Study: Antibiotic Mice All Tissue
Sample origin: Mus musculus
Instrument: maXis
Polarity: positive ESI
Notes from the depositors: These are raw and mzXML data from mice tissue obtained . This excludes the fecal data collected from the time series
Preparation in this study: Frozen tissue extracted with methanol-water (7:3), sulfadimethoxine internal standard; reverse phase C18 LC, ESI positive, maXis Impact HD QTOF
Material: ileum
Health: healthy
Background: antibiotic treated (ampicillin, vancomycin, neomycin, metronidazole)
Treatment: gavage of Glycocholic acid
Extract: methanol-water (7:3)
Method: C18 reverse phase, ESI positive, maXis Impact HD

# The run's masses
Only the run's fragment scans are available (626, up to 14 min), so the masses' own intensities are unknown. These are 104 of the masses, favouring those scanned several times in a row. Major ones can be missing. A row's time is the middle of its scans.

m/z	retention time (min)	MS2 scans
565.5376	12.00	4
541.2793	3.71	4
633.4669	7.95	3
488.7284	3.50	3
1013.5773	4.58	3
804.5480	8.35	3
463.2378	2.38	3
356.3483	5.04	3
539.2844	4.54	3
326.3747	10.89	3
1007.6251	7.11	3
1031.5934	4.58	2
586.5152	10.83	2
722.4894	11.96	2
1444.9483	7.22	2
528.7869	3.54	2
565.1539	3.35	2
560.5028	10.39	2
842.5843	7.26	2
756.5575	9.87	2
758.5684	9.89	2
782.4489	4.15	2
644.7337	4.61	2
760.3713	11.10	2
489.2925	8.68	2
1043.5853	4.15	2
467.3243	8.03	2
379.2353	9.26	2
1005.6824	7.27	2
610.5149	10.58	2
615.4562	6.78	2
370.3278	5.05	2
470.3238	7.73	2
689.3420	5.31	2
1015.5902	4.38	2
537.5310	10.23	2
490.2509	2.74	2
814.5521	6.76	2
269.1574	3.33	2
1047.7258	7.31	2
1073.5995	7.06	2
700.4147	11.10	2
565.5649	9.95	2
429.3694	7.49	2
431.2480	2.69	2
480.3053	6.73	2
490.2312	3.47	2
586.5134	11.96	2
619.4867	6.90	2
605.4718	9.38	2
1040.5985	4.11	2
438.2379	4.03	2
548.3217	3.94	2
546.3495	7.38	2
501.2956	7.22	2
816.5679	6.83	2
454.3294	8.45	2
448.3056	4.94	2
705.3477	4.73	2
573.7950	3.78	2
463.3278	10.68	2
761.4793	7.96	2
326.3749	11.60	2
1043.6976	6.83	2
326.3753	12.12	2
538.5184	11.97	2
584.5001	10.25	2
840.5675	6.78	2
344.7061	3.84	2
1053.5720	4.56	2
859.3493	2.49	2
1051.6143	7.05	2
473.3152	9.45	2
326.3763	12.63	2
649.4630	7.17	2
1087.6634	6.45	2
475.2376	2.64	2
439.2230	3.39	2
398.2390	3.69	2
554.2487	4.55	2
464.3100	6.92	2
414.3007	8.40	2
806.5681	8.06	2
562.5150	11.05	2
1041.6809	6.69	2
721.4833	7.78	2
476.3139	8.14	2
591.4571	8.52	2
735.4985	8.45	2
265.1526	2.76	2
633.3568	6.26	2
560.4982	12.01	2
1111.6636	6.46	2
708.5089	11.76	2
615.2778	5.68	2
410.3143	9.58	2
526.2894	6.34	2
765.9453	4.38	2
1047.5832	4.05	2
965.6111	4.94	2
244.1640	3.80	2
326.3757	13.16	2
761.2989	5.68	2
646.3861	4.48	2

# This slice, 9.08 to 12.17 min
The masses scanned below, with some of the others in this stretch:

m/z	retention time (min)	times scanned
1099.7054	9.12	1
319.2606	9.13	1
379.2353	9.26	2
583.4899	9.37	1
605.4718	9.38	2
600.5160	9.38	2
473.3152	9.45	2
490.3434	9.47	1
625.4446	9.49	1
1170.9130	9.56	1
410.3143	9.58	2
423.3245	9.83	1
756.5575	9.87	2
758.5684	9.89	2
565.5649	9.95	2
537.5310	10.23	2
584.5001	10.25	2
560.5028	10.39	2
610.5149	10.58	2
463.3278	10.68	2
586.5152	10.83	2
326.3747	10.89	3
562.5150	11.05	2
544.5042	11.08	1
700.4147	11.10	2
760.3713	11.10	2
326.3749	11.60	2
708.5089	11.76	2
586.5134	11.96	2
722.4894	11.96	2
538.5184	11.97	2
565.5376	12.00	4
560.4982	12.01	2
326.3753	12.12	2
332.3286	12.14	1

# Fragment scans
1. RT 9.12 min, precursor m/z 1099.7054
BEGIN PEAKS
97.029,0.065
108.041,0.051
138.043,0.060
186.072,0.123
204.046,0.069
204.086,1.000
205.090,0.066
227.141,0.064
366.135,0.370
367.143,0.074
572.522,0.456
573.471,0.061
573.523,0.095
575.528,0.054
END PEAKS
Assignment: Ion formula probably C54H103N2O20+. (p = 0.61).
Peak formulas, by exact mass:
  m/z 97.029 C5H5O2+
  m/z 204.086 C8H14NO5+
  m/z 227.141 C16H19O+

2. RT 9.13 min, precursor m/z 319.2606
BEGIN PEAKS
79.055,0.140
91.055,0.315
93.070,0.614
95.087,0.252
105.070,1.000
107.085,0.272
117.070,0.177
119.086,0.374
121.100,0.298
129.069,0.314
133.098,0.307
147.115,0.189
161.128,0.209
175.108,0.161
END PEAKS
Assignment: A weak lead: FA 20:4 methyl ester, C21H34O2, [M+H]+. A better scan would help confirm this. (p = 0.52).
Peak formulas, by exact mass:
  m/z 79.055 C6H7+
  m/z 91.055 C7H7+
  m/z 93.070 C7H9+
  m/z 105.070 C8H9+
  m/z 107.085 C8H11+
  m/z 117.070 C9H9+
  m/z 119.086 C9H11+
  m/z 121.100 C9H13+ (C12H22O2 lost)
  m/z 129.069 C10H9+
  m/z 147.115 C11H15+ (C10H20O2 lost)

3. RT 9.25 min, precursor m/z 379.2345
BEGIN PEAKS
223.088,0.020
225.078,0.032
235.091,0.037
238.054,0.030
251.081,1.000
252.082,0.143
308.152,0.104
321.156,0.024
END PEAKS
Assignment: Likely formula C24H30N2O2 ([M+H]+, ion C24H31N2O2+). (p = 0.96). Likely class: Anthracenes.
Peak formulas, by exact mass:
  m/z 251.081 C15H11N2O2+ (C9H20 lost)
Ranked candidates for C24H30N2O2 [M+H]+:
  1,4-bis(pentylamino)anthracene-9,10-dione, CCCCCNc1ccc(NCCCCC)c2c1C(=O)c1ccccc1C2=O, p=0.51
  1,4-bis(3-methylbutylamino)anthracene-9,10-dione, CC(C)CCNc1ccc(NCCC(C)C)c2c1C(=O)c1ccccc1C2=O, p=0.10
  something else, p=0.39

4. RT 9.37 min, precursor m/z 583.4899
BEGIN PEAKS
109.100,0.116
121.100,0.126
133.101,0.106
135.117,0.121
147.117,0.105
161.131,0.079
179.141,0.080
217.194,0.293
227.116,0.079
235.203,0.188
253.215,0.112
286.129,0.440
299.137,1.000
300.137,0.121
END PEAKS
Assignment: Composition C35H67O6+; not identified further. Another ion of the same compound would help confirm this. Much of the strong signal is not assigned to this ion.

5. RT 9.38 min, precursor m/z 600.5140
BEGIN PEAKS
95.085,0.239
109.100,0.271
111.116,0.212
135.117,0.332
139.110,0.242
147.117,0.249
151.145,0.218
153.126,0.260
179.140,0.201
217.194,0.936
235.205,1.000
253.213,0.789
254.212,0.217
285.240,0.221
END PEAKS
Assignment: Composition C35H70NO6+; not identified further. (p = 0.92).
Peak formulas, by exact mass:
  m/z 95.085 C7H11+
  m/z 109.100 C8H13+
  m/z 111.116 C8H15+
  m/z 135.117 C10H15+
  m/z 139.110 C9H15O+
  m/z 147.117 C11H15+
  m/z 153.126 C10H17O+
  m/z 217.194 C16H25+
  m/z 235.205 C16H27O+
  m/z 253.213 C16H29O2+
  m/z 254.212 C15H28NO2+
  m/z 285.240 C17H33O3+

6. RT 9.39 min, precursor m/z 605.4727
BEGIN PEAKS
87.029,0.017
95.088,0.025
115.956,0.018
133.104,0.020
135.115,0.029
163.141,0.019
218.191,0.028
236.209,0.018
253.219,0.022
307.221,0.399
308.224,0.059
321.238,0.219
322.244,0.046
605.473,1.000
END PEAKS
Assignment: Likely formula C35H66O6 ([M+Na]+, ion C35H66NaO6+). Another ion of the same compound would help confirm this. (p = 0.78).
Peak formulas, by exact mass:
  m/z 307.221 C17H32NaO3+
  m/z 321.238 C18H34NaO3+
  m/z 605.473 C35H66NaO6+ (precursor)

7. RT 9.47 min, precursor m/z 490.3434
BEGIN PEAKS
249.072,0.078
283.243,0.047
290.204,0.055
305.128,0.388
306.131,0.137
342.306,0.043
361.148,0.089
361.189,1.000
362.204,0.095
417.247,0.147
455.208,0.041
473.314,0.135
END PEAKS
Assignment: Ion formula probably C29H49NO3P+. (p = 0.52).
Peak formulas, by exact mass:
  m/z 283.243 C21H31+
  m/z 305.128 C17H22O3P+ (C12H27N lost)
  m/z 361.189 C21H30O3P+ (C8H19N lost)
  m/z 473.314 C29H46O3P+ (NH3 lost)
Ranked candidates for C29H45O3P [M+NH4]+:
  CC(C)(C)c1ccc(OP(C)(=O)Oc2ccc(C(C)(C)C)cc2C(C)(C)C)c(C(C)(C)C)c1, p=0.24
  bis(2,4-ditert-butylphenyl) methyl phosphite, COP(Oc1ccc(C(C)(C)C)cc1C(C)(C)C)Oc1ccc(C(C)(C)C)cc1C(C)(C)C, p=0.07
  something else, p=0.69

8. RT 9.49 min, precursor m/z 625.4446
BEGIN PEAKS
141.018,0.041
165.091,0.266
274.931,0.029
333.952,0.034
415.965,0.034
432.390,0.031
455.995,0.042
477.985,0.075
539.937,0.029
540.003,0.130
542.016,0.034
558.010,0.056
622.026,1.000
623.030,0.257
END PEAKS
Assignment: Ion formula probably C39H61O6+. This spectrum alone may not be enough to confirm it. Much of the strong signal is not assigned to this ion.

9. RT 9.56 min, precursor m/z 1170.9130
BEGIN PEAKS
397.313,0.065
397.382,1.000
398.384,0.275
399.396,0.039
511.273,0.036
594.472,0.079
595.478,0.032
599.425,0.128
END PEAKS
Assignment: Ion formula probably C70H124NO12+. Another ion of the same compound would help confirm this. (p = 0.74).
Peak formulas, by exact mass:
  m/z 397.382 C29H49+

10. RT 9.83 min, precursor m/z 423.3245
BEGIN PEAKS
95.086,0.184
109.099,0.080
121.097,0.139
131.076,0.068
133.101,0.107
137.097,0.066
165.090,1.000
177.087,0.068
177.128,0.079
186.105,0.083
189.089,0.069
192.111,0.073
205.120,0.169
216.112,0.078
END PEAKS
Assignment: Ion formula probably C29H43O2+. (p = 0.55).
Peak formulas, by exact mass:
  m/z 95.086 C7H11+
  m/z 109.099 C8H13+
  m/z 133.101 C10H13+
  m/z 137.097 C9H13O+
  m/z 165.090 C10H13O2+
  m/z 177.128 C12H17O+
  m/z 189.089 C12H13O2+
  m/z 205.120 C13H17O2+

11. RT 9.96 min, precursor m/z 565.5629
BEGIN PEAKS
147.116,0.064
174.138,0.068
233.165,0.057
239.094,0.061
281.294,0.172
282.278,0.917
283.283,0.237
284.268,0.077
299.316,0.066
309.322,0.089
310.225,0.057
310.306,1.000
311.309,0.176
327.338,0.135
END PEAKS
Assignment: Likely N-[2-(hexadecanoylamino)ethyl]octadecanamide, CCCCCCCCCCCCCCCCCC(=O)NCCNC(=O)CCCCCCCCCCCCCCC or a close isomer (C36H72N2O2, [M+H]+). (p = 0.71).
Peak formulas, by exact mass:
  m/z 147.116 C11H15+
  m/z 281.294 C18H37N2+
  m/z 282.278 C18H36NO+
  m/z 309.322 C20H41N2+
  m/z 310.306 C20H40NO+
  m/z 327.338 C20H43N2O+

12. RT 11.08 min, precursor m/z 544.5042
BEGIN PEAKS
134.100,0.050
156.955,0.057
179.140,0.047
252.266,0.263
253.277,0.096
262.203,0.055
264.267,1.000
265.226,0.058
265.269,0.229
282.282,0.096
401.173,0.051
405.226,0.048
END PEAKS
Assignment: ceramide; Cer 18:1;O2/18:2; C36H67NO3; [M+H-H2O]+.
Peak formulas, by exact mass:
  m/z 179.140 C12H19O+
  m/z 252.266 C17H34N+
  m/z 264.267 C18H34N+

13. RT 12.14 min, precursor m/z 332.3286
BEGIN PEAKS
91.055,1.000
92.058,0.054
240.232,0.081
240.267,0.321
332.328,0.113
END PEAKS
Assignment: Likely Benzyl-dimethyl-tetradecylammonium, CCCCCCCCCCCCCC[N+](C)(C)Cc1ccccc1 or a close isomer (C23H42N, [M]+). (p = 0.81). Likely class: Benzene and substituted derivatives.
Peak formulas, by exact mass:
  m/z 91.055 C7H7+
  m/z 240.267 C16H34N+ (C7H8 lost)
  m/z 332.328 C23H42N+ (precursor)
Ranked candidates:
  Benzyl-dimethyl-tetradecylammonium, CCCCCCCCCCCCCC[N+](C)(C)Cc1ccccc1 as [M]+, p=0.44
  Piptamine(antibiotic), CCCCCCCCCCCCCCCN(C)Cc1ccccc1 as [M+H]+, p=0.06
  N-benzylhexadecan-1-amine, CCCCCCCCCCCCCCCCNCc1ccccc1 as [M+H]+, p=0.05
  something else, p=0.45

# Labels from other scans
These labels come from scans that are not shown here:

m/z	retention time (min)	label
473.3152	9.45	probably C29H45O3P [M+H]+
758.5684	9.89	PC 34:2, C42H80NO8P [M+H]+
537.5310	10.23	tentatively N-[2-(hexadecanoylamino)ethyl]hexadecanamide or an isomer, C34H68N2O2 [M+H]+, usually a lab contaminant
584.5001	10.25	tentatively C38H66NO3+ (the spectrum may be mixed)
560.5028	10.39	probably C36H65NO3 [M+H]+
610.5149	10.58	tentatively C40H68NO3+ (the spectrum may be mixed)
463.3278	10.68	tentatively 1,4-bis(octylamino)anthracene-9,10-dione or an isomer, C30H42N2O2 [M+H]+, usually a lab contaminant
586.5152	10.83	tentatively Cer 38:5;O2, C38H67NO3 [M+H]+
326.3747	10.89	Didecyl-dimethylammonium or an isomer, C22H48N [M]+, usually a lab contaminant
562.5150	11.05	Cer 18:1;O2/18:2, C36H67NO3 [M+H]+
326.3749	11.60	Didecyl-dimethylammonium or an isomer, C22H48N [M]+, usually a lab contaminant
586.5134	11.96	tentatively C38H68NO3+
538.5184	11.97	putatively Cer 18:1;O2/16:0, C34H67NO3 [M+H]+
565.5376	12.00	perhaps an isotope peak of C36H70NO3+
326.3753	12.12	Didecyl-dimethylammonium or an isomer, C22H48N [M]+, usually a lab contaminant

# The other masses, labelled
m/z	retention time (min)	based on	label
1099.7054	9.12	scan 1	tentatively C54H103N2O20+
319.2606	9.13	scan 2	tentatively FA 20:4 methyl ester, C21H34O2 [M+H]+
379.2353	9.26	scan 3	probably C24H30N2O2 [M+H]+
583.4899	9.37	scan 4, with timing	probably [M+H]+ of the molecule that gives 605.4718 (C35H66O6)
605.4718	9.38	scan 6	probably C35H66O6 [M+Na]+
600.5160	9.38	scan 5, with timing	probably [M+NH4]+ of the molecule that gives 605.4718 (C35H66O6)
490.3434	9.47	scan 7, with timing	probably [M+NH4]+ of the molecule that gives 473.3152 (C29H45O3P)
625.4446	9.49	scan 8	tentatively C39H61O6+ (the spectrum may be mixed)
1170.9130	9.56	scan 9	tentatively C70H124NO12+
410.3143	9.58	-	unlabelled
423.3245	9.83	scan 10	tentatively C29H43O2+
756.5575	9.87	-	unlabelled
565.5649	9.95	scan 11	likely N-[2-(hexadecanoylamino)ethyl]octadecanamide or an isomer, C36H72N2O2 [M+H]+, usually a lab contaminant
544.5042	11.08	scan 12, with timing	probably [M+H-H2O]+ of the molecule that gives 562.5150 (Cer 18:1;O2/18:2)
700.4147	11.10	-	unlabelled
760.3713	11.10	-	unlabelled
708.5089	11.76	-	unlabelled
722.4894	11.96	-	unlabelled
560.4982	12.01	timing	probably [M+Na]+ of the molecule that gives 538.5184 (putatively Cer 18:1;O2/16:0)
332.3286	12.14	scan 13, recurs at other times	likely Benzyl-dimethyl-tetradecylammonium or an isomer, C23H42N [M]+, usually a lab contaminant (perhaps background, or a peak's tail)

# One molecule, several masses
- At 9.38 min, 3 masses probably come from one molecule, C35H66O6: 605.4718 [M+Na]+, 583.4899 [M+H]+ and 600.5160 [M+NH4]+.
- At 9.45 min, 2 masses probably come from one molecule, C29H45O3P: 473.3152 [M+H]+ and 490.3434 [M+NH4]+.
- At 11.05 min, 2 masses probably come from one molecule, Cer 18:1;O2/18:2 (C36H67NO3): 562.5150 [M+H]+ and 544.5042 [M+H-H2O]+.
- At 11.97 min, 2 masses probably come from one molecule, putatively Cer 18:1;O2/16:0 (C34H67NO3): 538.5184 [M+H]+ and 560.4982 [M+Na]+.